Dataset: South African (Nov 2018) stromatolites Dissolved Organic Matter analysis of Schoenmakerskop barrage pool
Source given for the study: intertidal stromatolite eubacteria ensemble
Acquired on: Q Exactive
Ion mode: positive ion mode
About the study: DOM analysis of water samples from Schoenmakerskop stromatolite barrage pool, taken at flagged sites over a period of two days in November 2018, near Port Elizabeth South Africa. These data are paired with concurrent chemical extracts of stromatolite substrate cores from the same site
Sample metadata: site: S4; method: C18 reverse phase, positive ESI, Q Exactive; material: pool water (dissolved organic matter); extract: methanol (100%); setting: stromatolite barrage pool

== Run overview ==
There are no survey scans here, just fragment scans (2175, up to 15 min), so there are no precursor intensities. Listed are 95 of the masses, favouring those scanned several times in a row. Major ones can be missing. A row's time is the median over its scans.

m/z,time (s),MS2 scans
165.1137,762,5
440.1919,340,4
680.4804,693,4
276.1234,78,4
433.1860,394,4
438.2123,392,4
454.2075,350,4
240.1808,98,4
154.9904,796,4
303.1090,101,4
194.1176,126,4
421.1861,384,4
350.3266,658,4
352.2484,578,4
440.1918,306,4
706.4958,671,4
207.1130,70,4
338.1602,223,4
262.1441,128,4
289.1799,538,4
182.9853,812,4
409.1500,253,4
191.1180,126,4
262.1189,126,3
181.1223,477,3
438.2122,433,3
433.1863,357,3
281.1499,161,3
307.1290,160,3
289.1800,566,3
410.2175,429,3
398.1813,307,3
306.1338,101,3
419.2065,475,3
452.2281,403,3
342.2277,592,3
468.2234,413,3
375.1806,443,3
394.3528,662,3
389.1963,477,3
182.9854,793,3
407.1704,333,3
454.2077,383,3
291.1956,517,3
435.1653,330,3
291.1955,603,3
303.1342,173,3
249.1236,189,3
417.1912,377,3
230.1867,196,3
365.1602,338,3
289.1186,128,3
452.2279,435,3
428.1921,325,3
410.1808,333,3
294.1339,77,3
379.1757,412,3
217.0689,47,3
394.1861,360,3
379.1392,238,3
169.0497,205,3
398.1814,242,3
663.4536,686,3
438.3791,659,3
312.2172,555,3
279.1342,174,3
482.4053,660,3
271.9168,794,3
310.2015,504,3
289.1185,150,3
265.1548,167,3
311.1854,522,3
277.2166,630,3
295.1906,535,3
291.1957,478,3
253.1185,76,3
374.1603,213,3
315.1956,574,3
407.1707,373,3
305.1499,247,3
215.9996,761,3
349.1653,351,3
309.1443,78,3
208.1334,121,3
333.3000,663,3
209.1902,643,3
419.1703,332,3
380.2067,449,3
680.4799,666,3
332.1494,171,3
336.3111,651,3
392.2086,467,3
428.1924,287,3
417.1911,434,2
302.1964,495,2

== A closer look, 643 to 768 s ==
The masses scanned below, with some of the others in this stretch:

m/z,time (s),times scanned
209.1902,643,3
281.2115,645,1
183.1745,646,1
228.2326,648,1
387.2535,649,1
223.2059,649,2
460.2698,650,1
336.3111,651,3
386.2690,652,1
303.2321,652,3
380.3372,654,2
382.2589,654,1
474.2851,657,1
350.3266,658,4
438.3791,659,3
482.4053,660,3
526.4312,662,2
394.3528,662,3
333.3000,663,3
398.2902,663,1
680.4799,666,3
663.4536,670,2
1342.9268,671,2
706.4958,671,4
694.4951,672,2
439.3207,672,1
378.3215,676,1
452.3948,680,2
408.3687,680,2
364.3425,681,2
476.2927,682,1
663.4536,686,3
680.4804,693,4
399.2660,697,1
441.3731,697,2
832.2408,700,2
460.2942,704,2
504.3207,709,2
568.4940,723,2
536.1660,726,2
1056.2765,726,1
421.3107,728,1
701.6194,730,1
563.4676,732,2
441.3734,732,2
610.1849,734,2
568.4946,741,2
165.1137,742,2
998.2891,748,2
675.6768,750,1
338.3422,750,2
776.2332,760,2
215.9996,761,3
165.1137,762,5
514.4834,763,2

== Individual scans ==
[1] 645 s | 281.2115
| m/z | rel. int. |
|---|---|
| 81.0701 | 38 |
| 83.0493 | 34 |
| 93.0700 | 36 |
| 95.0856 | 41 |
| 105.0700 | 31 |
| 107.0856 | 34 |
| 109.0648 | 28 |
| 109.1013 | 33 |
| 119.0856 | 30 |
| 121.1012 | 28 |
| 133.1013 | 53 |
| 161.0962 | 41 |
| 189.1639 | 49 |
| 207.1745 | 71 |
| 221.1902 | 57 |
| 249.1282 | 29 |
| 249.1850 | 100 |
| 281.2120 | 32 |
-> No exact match. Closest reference: Methyl jasmonate, CCC=CCC1C(=O)CCC1CC(=O)OC ([M+H]+ 225.1485), shifted by +56.0626 (+C4H8). (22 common, 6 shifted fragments) Ion C17H29O3+, neutral C17H28O3. The link is tentative.
Peak assignments: 81.0701: C6H9+; 83.0493: C5H7O+ loss of C12H22O2; 93.0700: C7H9+ loss of C10H20O3; 95.0856: C7H11+ loss of C10H18O3; 105.0700: C8H9+ loss of C9H20O3; 107.0856: C8H11+ loss of C9H18O3; 109.0648: C7H9O+ loss of C10H20O2; 109.1013: C8H13+ loss of C9H16O3; 119.0856: C9H11+ loss of C8H18O3; 189.1639: C14H21+ loss of C3H8O3; 207.1745: C14H23O+ loss of C3H6O2; 221.1902: C15H25O+ loss of C2H4O2; 249.1850: C16H25O2+ loss of CH4O; 281.2120: C17H29O3+ (precursor)

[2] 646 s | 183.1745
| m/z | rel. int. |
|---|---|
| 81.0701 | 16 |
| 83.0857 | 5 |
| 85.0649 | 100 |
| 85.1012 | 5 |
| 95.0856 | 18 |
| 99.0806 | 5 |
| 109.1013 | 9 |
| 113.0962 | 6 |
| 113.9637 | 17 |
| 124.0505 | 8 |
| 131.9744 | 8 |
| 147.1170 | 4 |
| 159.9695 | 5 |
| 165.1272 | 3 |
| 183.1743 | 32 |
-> Ion C12H23O+, likely [M+H]+ of C12H22O; structure open. (p = 0.85).
Peak assignments: 81.0701: C6H9+ loss of C6H14O; 83.0857: C6H11+ loss of C6H12O; 85.0649: C5H9O+ loss of C7H14; 85.1012: C6H13+ loss of C6H10O; 95.0856: C7H11+ loss of C5H12O; 99.0806: C6H11O+ loss of C6H12; 109.1013: C8H13+ loss of C4H10O; 113.0962: C7H13O+ loss of C5H10; 183.1743: C12H23O+ (precursor)
Possible structures for C12H22O [M+H]+ (probability): 2-methylundec-2-en-4-one, CCCCCCCC(=O)C=C(C)C, p=0.18; 3-methylundec-2-en-4-one, CC=C(C)C(=O)CCCCCCC, p=0.04; not listed, p=0.78

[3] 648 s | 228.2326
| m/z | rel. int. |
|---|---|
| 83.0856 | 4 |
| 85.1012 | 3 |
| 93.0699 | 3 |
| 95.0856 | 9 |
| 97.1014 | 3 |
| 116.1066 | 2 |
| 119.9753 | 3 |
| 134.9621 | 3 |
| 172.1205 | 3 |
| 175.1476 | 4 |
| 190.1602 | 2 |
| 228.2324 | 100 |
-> Ion C14H30NO+, likely [M+H]+ of C14H29NO; structure open. (p = 0.95).
Peak assignments: 83.0856: C6H11+ loss of C8H19NO; 85.1012: C6H13+ loss of C8H17NO; 93.0699: C7H9+; 95.0856: C7H11+; 97.1014: C7H13+ loss of C7H17NO; 116.1066: C6H14NO+ loss of C8H16; 228.2324: C14H30NO+ (precursor)
Possible structures for C14H29NO [M+H]+ (probability): Tetradecanamide, CCCCCCCCCCCCCC(N)=O, p=0.37; not listed, p=0.63

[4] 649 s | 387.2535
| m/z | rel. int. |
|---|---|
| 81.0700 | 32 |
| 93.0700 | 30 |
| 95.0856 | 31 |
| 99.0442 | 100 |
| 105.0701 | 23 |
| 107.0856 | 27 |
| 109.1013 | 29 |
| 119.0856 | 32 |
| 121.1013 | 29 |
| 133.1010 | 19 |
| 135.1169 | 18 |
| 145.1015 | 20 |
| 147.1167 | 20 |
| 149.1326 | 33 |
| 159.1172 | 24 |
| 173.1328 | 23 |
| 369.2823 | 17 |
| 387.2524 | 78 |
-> Composition C24H35O4+; not identified further. (p = 1.00).
Peak assignments: 81.0700: C6H9+; 93.0700: C7H9+; 95.0856: C7H11+; 99.0442: C5H7O2+; 105.0701: C8H9+; 107.0856: C8H11+; 109.1013: C8H13+; 119.0856: C9H11+; 135.1169: C10H15+; 145.1015: C11H13+; 147.1167: C11H15+; 149.1326: C11H17+; 159.1172: C12H15+; 173.1328: C13H17+; 387.2524: C24H35O4+ (precursor)

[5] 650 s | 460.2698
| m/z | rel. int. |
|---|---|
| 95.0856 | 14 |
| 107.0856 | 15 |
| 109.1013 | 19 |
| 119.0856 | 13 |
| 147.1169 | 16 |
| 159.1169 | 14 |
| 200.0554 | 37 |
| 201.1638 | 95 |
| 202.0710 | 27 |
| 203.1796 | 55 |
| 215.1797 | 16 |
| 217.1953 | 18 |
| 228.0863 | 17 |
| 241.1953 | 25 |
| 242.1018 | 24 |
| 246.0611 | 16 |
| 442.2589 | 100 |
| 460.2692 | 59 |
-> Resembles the [M+H]+ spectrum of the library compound (CC=C(C)C1C=CC2CC(C)CC(C)C2C1C(O)=C1C(=O)NC(CC(C)(O)C(=O)O)C1=O, m/z 446.2537); the precursor differs by +CH2. 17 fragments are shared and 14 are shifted. That gives C26H37NO6 ([M+H]+). Treat the relationship as a lead only.
Peak assignments: 95.0856: C7H11+; 107.0856: C8H11+; 109.1013: C8H13+; 119.0856: C9H11+; 147.1169: C11H15+; 159.1169: C12H15+; 200.0554: C8H10NO5+; 201.1638: C15H21+; 202.0710: C8H12NO5+; 203.1796: C15H23+; 215.1797: C16H23+; 217.1953: C16H25+; 228.0863: C10H14NO5+; 241.1953: C18H25+; 242.1018: C11H16NO5+; 442.2589: C26H36NO5+ loss of H2O; 460.2692: C26H38NO6+ (precursor)

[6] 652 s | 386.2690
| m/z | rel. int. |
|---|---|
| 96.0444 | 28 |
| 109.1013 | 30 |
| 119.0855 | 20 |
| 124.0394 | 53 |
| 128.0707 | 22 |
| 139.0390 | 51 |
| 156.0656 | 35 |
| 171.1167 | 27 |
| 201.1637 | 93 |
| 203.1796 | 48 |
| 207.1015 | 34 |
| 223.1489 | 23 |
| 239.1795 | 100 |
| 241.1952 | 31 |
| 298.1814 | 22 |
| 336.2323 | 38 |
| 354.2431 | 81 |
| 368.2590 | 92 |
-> Composition C24H36NO3+; not identified further. (p = 0.99).
Peak assignments: 96.0444: C5H6NO+; 109.1013: C8H13+; 119.0855: C9H11+; 124.0394: C6H6NO2+; 128.0707: C6H10NO2+; 139.0390: C7H7O3+; 156.0656: C7H10NO3+; 171.1167: C13H15+; 201.1637: C15H21+ loss of C9H15NO3; 203.1796: C15H23+ loss of C9H13NO3; 207.1015: C12H15O3+ loss of C12H21N; 223.1489: C17H19+ loss of C7H17NO3; 239.1795: C18H23+ loss of C6H13NO3; 241.1952: C18H25+ loss of C6H11NO3; 336.2323: C23H30NO+; 354.2431: C23H32NO2+ loss of CH4O; 368.2590: C24H34NO2+ loss of H2O
Possible structures for C24H35NO3 [M+H]+ (probability): Ascosalipyrrolidinone B, CC=C(C)C1C(C)=CC2CC(C)CC(C)C2C1C(=O)C1=CC(C)(OC)NC1=O, p=0.17; CC=C(C)C1C(C)=CC2(C)CC(C)CCC2C1C(=O)C1=CC(C)(OC)NC1=O (in silico), p=0.04; not listed, p=0.79

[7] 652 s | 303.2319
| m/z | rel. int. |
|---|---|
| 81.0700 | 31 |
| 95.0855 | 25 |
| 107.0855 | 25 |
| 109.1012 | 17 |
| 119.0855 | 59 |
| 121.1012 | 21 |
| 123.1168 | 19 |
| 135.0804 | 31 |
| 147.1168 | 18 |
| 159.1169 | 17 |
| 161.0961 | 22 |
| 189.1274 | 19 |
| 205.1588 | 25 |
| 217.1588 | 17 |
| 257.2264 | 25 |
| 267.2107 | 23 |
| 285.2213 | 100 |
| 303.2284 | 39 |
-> Composition C20H31O2+; not identified further. (p = 1.00).
Peak assignments: 81.0700: C6H9+; 95.0855: C7H11+; 107.0855: C8H11+ loss of C12H20O2; 109.1012: C8H13+ loss of C12H18O2; 119.0855: C9H11+ loss of C11H20O2; 123.1168: C9H15+ loss of C11H16O2; 147.1168: C11H15+ loss of C9H16O2; 159.1169: C12H15+ loss of C8H16O2; 161.0961: C11H13O+ loss of C9H18O; 189.1274: C13H17O+ loss of C7H14O; 205.1588: C14H21O+ loss of C6H10O; 217.1588: C15H21O+ loss of C5H10O; 257.2264: C19H29+ loss of CH2O2; 267.2107: C20H27+ loss of 2 H2O; 285.2213: C20H29O+ loss of H2O; 303.2284: C20H31O2+ (precursor)

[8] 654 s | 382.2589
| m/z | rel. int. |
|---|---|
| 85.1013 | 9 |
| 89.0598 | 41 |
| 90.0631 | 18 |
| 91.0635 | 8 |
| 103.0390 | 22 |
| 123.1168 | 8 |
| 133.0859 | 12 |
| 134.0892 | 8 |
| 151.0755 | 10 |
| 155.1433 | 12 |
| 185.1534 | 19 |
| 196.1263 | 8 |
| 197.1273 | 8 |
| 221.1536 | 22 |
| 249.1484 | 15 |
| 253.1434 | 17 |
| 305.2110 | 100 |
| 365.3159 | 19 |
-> Composition C21H36NO5+; not identified further. (p = 0.93).
Peak assignments: 85.1013: C6H13+; 103.0390: C4H7O3+; 123.1168: C9H15+; 151.0755: C9H11O2+; 155.1433: C10H19O+; 185.1534: C11H21O2+ loss of C10H15NO3; 221.1536: C14H21O2+ loss of C7H15NO3; 249.1484: C15H21O3+ loss of C6H15NO2; 253.1434: C14H21O4+ loss of C7H15NO; 305.2110: C19H29O3+ loss of C2H7NO2

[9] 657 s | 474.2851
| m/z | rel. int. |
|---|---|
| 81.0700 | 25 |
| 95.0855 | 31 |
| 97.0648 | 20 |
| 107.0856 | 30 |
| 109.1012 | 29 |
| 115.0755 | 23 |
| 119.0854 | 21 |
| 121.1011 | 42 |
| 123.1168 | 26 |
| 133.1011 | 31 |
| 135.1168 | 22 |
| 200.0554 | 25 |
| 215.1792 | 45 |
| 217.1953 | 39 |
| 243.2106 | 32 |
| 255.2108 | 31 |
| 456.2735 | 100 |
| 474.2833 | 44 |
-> Composition C27H40NO6+; not identified further. (p = 0.99).
Peak assignments: 81.0700: C6H9+; 95.0855: C7H11+; 97.0648: C6H9O+; 107.0856: C8H11+; 109.1012: C8H13+; 115.0755: C6H11O2+; 119.0854: C9H11+; 123.1168: C9H15+; 135.1168: C10H15+; 200.0554: C8H10NO5+; 215.1792: C16H23+; 217.1953: C16H25+; 243.2106: C18H27+; 255.2108: C19H27+; 456.2735: C27H38NO5+ loss of H2O; 474.2833: C27H40NO6+ (precursor)

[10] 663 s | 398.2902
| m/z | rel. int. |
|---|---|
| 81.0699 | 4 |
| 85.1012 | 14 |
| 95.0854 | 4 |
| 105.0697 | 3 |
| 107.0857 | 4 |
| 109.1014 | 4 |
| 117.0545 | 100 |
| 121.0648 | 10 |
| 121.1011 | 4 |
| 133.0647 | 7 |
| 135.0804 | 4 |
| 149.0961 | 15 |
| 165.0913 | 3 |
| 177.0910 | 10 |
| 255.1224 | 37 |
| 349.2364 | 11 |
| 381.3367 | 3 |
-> Ion C22H40NO5+, likely [M+NH4]+ of C22H36O5; structure open. (p = 0.97).
Peak assignments: 81.0699: C6H9+; 85.1012: C6H13+; 117.0545: C5H9O3+; 121.0648: C8H9O+; 133.0647: C9H9O+; 149.0961: C10H13O+; 177.0910: C11H13O2+; 255.1224: C13H19O5+ loss of C9H21N; 349.2364: C21H33O4+

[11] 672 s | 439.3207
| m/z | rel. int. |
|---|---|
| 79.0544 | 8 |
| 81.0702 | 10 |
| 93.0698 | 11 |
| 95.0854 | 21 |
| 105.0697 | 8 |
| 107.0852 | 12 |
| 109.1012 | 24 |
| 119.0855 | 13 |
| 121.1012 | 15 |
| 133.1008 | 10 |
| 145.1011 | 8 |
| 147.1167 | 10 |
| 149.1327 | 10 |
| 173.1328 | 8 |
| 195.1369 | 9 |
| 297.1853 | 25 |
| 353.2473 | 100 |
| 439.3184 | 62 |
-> Composition C29H43O3+; not identified further. (p = 0.97).
Peak assignments: 79.0544: C6H7+; 81.0702: C6H9+; 93.0698: C7H9+; 95.0854: C7H11+; 105.0697: C8H9+; 107.0852: C8H11+; 109.1012: C8H13+; 119.0855: C9H11+; 145.1011: C11H13+; 147.1167: C11H15+; 149.1327: C11H17+; 173.1328: C13H17+; 297.1853: C20H25O2+ loss of C9H18O; 353.2473: C24H33O2+ loss of C5H10O; 439.3184: C29H43O3+ (precursor)

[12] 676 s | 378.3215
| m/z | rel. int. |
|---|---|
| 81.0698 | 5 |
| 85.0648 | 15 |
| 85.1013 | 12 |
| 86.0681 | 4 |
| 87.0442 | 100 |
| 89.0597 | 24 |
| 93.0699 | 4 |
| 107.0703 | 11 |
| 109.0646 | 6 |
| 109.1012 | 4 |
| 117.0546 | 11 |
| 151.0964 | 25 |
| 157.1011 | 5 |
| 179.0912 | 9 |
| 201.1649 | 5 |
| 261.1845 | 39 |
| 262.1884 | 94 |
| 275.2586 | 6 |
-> Ion C20H44NO5+, likely [M+NH4]+ of C20H40O5; structure open. (p = 0.87).
Peak assignments: 81.0698: C6H9+; 85.0648: C5H9O+; 85.1013: C6H13+; 87.0442: C4H7O2+; 93.0699: C7H9+; 107.0703: C4H11O3+; 109.0646: C7H9O+; 109.1012: C8H13+; 117.0546: C5H9O3+; 151.0964: C6H15O4+; 157.1011: C12H13+; 179.0912: C7H15O5+ loss of C13H29N; 275.2586: C16H35O3+ loss of C4H9NO2
Possible structures for C20H40O5 [M+NH4]+ (probability): 2-[2-(2-dodecoxyethoxy)ethoxy]ethyl acetate, CCCCCCCCCCCCOCCOCCOCCOC(C)=O, p=0.07; methyl 3-[2-(2-dodecoxyethoxy)ethoxy]propanoate, CCCCCCCCCCCCOCCOCCOCCC(=O)OC, p=0.04; not listed, p=0.89

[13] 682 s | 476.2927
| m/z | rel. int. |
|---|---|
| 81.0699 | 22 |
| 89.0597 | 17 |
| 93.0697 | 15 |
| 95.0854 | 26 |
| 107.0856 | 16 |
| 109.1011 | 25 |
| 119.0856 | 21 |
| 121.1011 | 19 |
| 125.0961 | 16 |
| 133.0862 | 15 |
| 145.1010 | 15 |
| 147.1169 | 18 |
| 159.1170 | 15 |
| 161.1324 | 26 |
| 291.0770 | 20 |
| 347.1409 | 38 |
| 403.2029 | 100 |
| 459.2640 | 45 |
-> Low-mass fragments fit 161.1324 C12H17+, 159.1170 C12H15+, 147.1169 C11H15+, 145.1010 C11H13+, 125.0961 C8H13O+, 119.0856 C9H11+, 109.1011 C8H13+, 107.0856 C8H11+, 95.0854 C7H11+, 93.0697 C7H9+, 89.0597 C4H9O2+, 81.0699 C6H9+. Possible markers: 89.0597 (polyethylene glycol unit).

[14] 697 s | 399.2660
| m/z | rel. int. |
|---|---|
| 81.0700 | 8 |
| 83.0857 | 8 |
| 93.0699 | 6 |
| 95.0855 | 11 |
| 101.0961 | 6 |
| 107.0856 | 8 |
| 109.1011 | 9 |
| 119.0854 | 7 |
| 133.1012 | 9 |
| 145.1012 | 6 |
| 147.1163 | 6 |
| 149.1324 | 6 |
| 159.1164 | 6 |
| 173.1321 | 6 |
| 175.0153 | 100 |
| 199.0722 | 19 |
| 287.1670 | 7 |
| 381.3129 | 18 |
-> Tentative composition C22H40O4P+. (p = 0.64).
Peak assignments: 81.0700: C6H9+; 83.0857: C6H11+; 93.0699: C7H9+; 95.0855: C7H11+; 101.0961: C6H13O+; 107.0856: C8H11+; 109.1011: C8H13+; 119.0854: C9H11+; 145.1012: C11H13+; 147.1163: C11H15+; 149.1324: C11H17+; 159.1164: C12H15+; 173.1321: C13H17+; 175.0153: C6H8O4P+

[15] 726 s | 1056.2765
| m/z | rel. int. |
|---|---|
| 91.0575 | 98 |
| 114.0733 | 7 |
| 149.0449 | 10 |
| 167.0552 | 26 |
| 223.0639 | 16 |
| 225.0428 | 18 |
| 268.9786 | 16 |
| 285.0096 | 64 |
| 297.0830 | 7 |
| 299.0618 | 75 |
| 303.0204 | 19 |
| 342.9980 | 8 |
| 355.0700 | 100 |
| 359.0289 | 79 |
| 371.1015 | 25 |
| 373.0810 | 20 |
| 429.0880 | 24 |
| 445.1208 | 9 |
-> Reads as siloxane background ion. (p = 0.95)

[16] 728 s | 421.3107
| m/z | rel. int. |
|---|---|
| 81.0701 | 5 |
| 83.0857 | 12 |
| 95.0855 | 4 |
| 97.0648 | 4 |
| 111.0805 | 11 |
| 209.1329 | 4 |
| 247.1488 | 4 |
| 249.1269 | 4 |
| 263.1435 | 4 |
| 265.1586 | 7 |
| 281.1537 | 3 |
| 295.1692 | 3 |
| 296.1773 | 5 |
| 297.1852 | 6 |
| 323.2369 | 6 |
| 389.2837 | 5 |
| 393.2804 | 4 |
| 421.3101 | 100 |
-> Tentative composition C29H41O2+. (p = 0.61).
Peak assignments: 81.0701: C6H9+; 83.0857: C6H11+; 95.0855: C7H11+; 97.0648: C6H9O+; 111.0805: C7H11O+; 209.1329: C16H17+; 247.1488: C19H19+ loss of C10H22O2; 249.1269: C18H17O+ loss of C11H24O; 263.1435: C19H19O+ loss of C10H22O; 265.1586: C19H21O+ loss of C10H20O; 281.1537: C19H21O2+ loss of C10H20; 295.1692: C20H23O2+ loss of C9H18; 296.1773: C20H24O2+•; 297.1852: C20H25O2+ loss of C9H16; 323.2369: C23H31O+ loss of C6H10O; 389.2837: C28H37O+ loss of CH4O; 421.3101: C29H41O2+ (precursor)
Possible structures (probability): COC1C2=CC(=O)CCC2(C)C2CCC3(C)C(=C2C1O)C(O)CC3C(C)C=CC(C)C(C)C as [M+H-2H2O]+, p=0.22; COC1C=C2C=CC3=C4C(=O)CC(C(C)C=CC(C)C(C)C)C4(C)CCC3(O)C2(C)CC1 as [M+H-H2O]+, p=0.09; not listed, p=0.69

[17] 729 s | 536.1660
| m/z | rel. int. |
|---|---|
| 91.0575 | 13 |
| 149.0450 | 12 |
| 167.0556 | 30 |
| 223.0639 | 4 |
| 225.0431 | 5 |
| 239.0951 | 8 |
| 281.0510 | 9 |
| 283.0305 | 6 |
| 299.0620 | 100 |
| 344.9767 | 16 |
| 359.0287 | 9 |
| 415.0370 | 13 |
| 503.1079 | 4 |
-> Reads as siloxane background ion. (p = 0.95)

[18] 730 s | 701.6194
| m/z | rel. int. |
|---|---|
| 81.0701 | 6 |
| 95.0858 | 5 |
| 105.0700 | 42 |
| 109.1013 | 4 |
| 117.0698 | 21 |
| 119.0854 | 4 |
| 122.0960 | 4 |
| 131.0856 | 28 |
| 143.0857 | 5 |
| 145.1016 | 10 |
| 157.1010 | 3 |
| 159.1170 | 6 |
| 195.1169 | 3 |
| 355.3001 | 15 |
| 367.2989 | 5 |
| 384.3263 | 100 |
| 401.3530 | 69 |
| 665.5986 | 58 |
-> [M+H]+ of C44H80N2O4; a weak lead is CCCCCCC(O)CCCCCCCCCCC(=O)NCc1cccc(CNC(=O)CCCCCCCCCCC(O)CCCCCC)c1 or something close to it. (p = 0.52).
Peak assignments: 81.0701: C6H9+; 95.0858: C7H11+; 105.0700: C8H9+; 109.1013: C8H13+; 117.0698: C9H9+; 131.0856: C10H11+; 143.0857: C11H11+; 145.1016: C11H13+; 159.1170: C12H15+; 355.3001: C25H39O+; 367.2989: C26H39O+; 384.3263: C26H42NO+; 401.3530: C26H45N2O+; 665.5986: C44H77N2O2+ loss of 2 H2O

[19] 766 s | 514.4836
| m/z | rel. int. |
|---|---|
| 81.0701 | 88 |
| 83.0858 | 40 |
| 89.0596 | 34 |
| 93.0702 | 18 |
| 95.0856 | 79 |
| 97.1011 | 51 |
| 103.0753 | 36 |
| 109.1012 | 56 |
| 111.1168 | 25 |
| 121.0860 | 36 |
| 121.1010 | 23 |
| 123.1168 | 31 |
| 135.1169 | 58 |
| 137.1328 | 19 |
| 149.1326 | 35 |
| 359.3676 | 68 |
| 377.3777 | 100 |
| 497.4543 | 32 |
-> Tentative composition C31H64NO4+. (p = 0.81).
Peak assignments: 81.0701: C6H9+; 83.0858: C6H11+; 93.0702: C7H9+; 95.0856: C7H11+; 97.1011: C7H13+; 103.0753: C5H11O2+; 109.1012: C8H13+; 111.1168: C8H15+; 123.1168: C9H15+; 135.1169: C10H15+; 137.1328: C10H17+; 149.1326: C11H17+

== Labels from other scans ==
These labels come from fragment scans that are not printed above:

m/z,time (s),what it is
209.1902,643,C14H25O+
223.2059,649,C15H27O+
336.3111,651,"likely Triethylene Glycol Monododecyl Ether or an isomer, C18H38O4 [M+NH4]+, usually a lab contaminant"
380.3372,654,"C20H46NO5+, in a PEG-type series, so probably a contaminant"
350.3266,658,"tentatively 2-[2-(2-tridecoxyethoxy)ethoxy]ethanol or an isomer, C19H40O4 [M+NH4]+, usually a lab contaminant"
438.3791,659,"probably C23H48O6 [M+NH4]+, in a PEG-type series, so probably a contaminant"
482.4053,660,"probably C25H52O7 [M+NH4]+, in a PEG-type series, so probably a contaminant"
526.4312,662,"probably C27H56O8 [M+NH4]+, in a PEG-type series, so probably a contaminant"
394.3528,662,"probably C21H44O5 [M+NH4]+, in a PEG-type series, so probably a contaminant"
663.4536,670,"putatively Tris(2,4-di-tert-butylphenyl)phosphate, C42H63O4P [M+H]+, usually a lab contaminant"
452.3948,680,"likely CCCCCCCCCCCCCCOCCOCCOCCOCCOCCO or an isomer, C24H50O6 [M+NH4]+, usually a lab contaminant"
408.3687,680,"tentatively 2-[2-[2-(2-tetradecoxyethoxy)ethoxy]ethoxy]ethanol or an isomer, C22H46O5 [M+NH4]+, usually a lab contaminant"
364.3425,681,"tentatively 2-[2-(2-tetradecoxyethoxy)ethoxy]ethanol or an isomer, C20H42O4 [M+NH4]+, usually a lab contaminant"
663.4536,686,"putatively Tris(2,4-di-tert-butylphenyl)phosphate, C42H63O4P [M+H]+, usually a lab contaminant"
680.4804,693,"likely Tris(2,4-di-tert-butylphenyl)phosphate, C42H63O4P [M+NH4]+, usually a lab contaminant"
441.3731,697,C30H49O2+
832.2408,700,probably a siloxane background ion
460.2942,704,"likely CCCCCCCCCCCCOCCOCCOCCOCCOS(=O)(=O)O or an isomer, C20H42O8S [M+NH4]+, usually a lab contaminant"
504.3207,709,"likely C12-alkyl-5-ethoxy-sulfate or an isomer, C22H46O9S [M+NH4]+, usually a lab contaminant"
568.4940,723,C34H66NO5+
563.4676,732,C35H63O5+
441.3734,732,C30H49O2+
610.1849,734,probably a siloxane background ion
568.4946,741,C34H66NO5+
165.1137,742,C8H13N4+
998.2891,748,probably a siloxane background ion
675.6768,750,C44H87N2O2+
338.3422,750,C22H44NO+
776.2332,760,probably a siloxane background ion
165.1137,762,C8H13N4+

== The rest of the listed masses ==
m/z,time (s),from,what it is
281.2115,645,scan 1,probably C17H28O3 [M+H]+
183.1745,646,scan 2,probably C12H22O [M+H]+
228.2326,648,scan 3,probably C14H29NO [M+H]+
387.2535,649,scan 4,C24H35O4+
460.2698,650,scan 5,probably C26H37NO6 [M+H]+
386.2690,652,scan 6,C24H36NO3+
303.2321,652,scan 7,C20H31O2+
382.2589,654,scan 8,C21H36NO5+
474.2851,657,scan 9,C27H40NO6+
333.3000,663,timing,"probably [M+H]+ of the molecule that gives 350.3266 (tentatively 2-[2-(2-tridecoxyethoxy)ethoxy]ethanol or an isomer), usually a lab contaminant"
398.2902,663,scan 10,probably C22H36O5 [M+NH4]+
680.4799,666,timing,"probably [M+NH4]+ of the molecule that gives 663.4536 (putatively Tris(2,4-di-tert-butylphenyl)phosphate), usually a lab contaminant"
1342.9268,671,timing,"probably [2M+NH4]+ of the molecule that gives 663.4536 (putatively Tris(2,4-di-tert-butylphenyl)phosphate), usually a lab contaminant"
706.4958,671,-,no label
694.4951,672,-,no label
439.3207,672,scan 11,C29H43O3+
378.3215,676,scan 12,probably C20H40O5 [M+NH4]+
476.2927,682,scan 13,no label
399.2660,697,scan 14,tentatively C22H40O4P+
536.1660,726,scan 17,probably a siloxane background ion
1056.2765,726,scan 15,probably a siloxane background ion
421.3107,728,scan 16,tentatively C29H41O2+
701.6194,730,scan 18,"tentatively CCCCCCC(O)CCCCCCCCCCC(=O)NCc1cccc(CNC(=O)CCCCCCCCCCC(O)CCCCCC)c1 or an isomer, C44H80N2O4 [M+H]+, usually a lab contaminant"
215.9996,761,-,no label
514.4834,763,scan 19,tentatively C31H64NO4+

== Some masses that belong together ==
- At 658 s, 2 masses probably come from one molecule, tentatively 2-[2-(2-tridecoxyethoxy)ethoxy]ethanol or an isomer (C19H40O4), usually a lab contaminant: 350.3266 [M+NH4]+ and 333.3000 [M+H]+.
- At 670 s, 3 masses probably come from one molecule, putatively Tris(2,4-di-tert-butylphenyl)phosphate (C42H63O4P), usually a lab contaminant: 663.4536 [M+H]+, 680.4799 [M+NH4]+ and 1342.9268 [2M+NH4]+.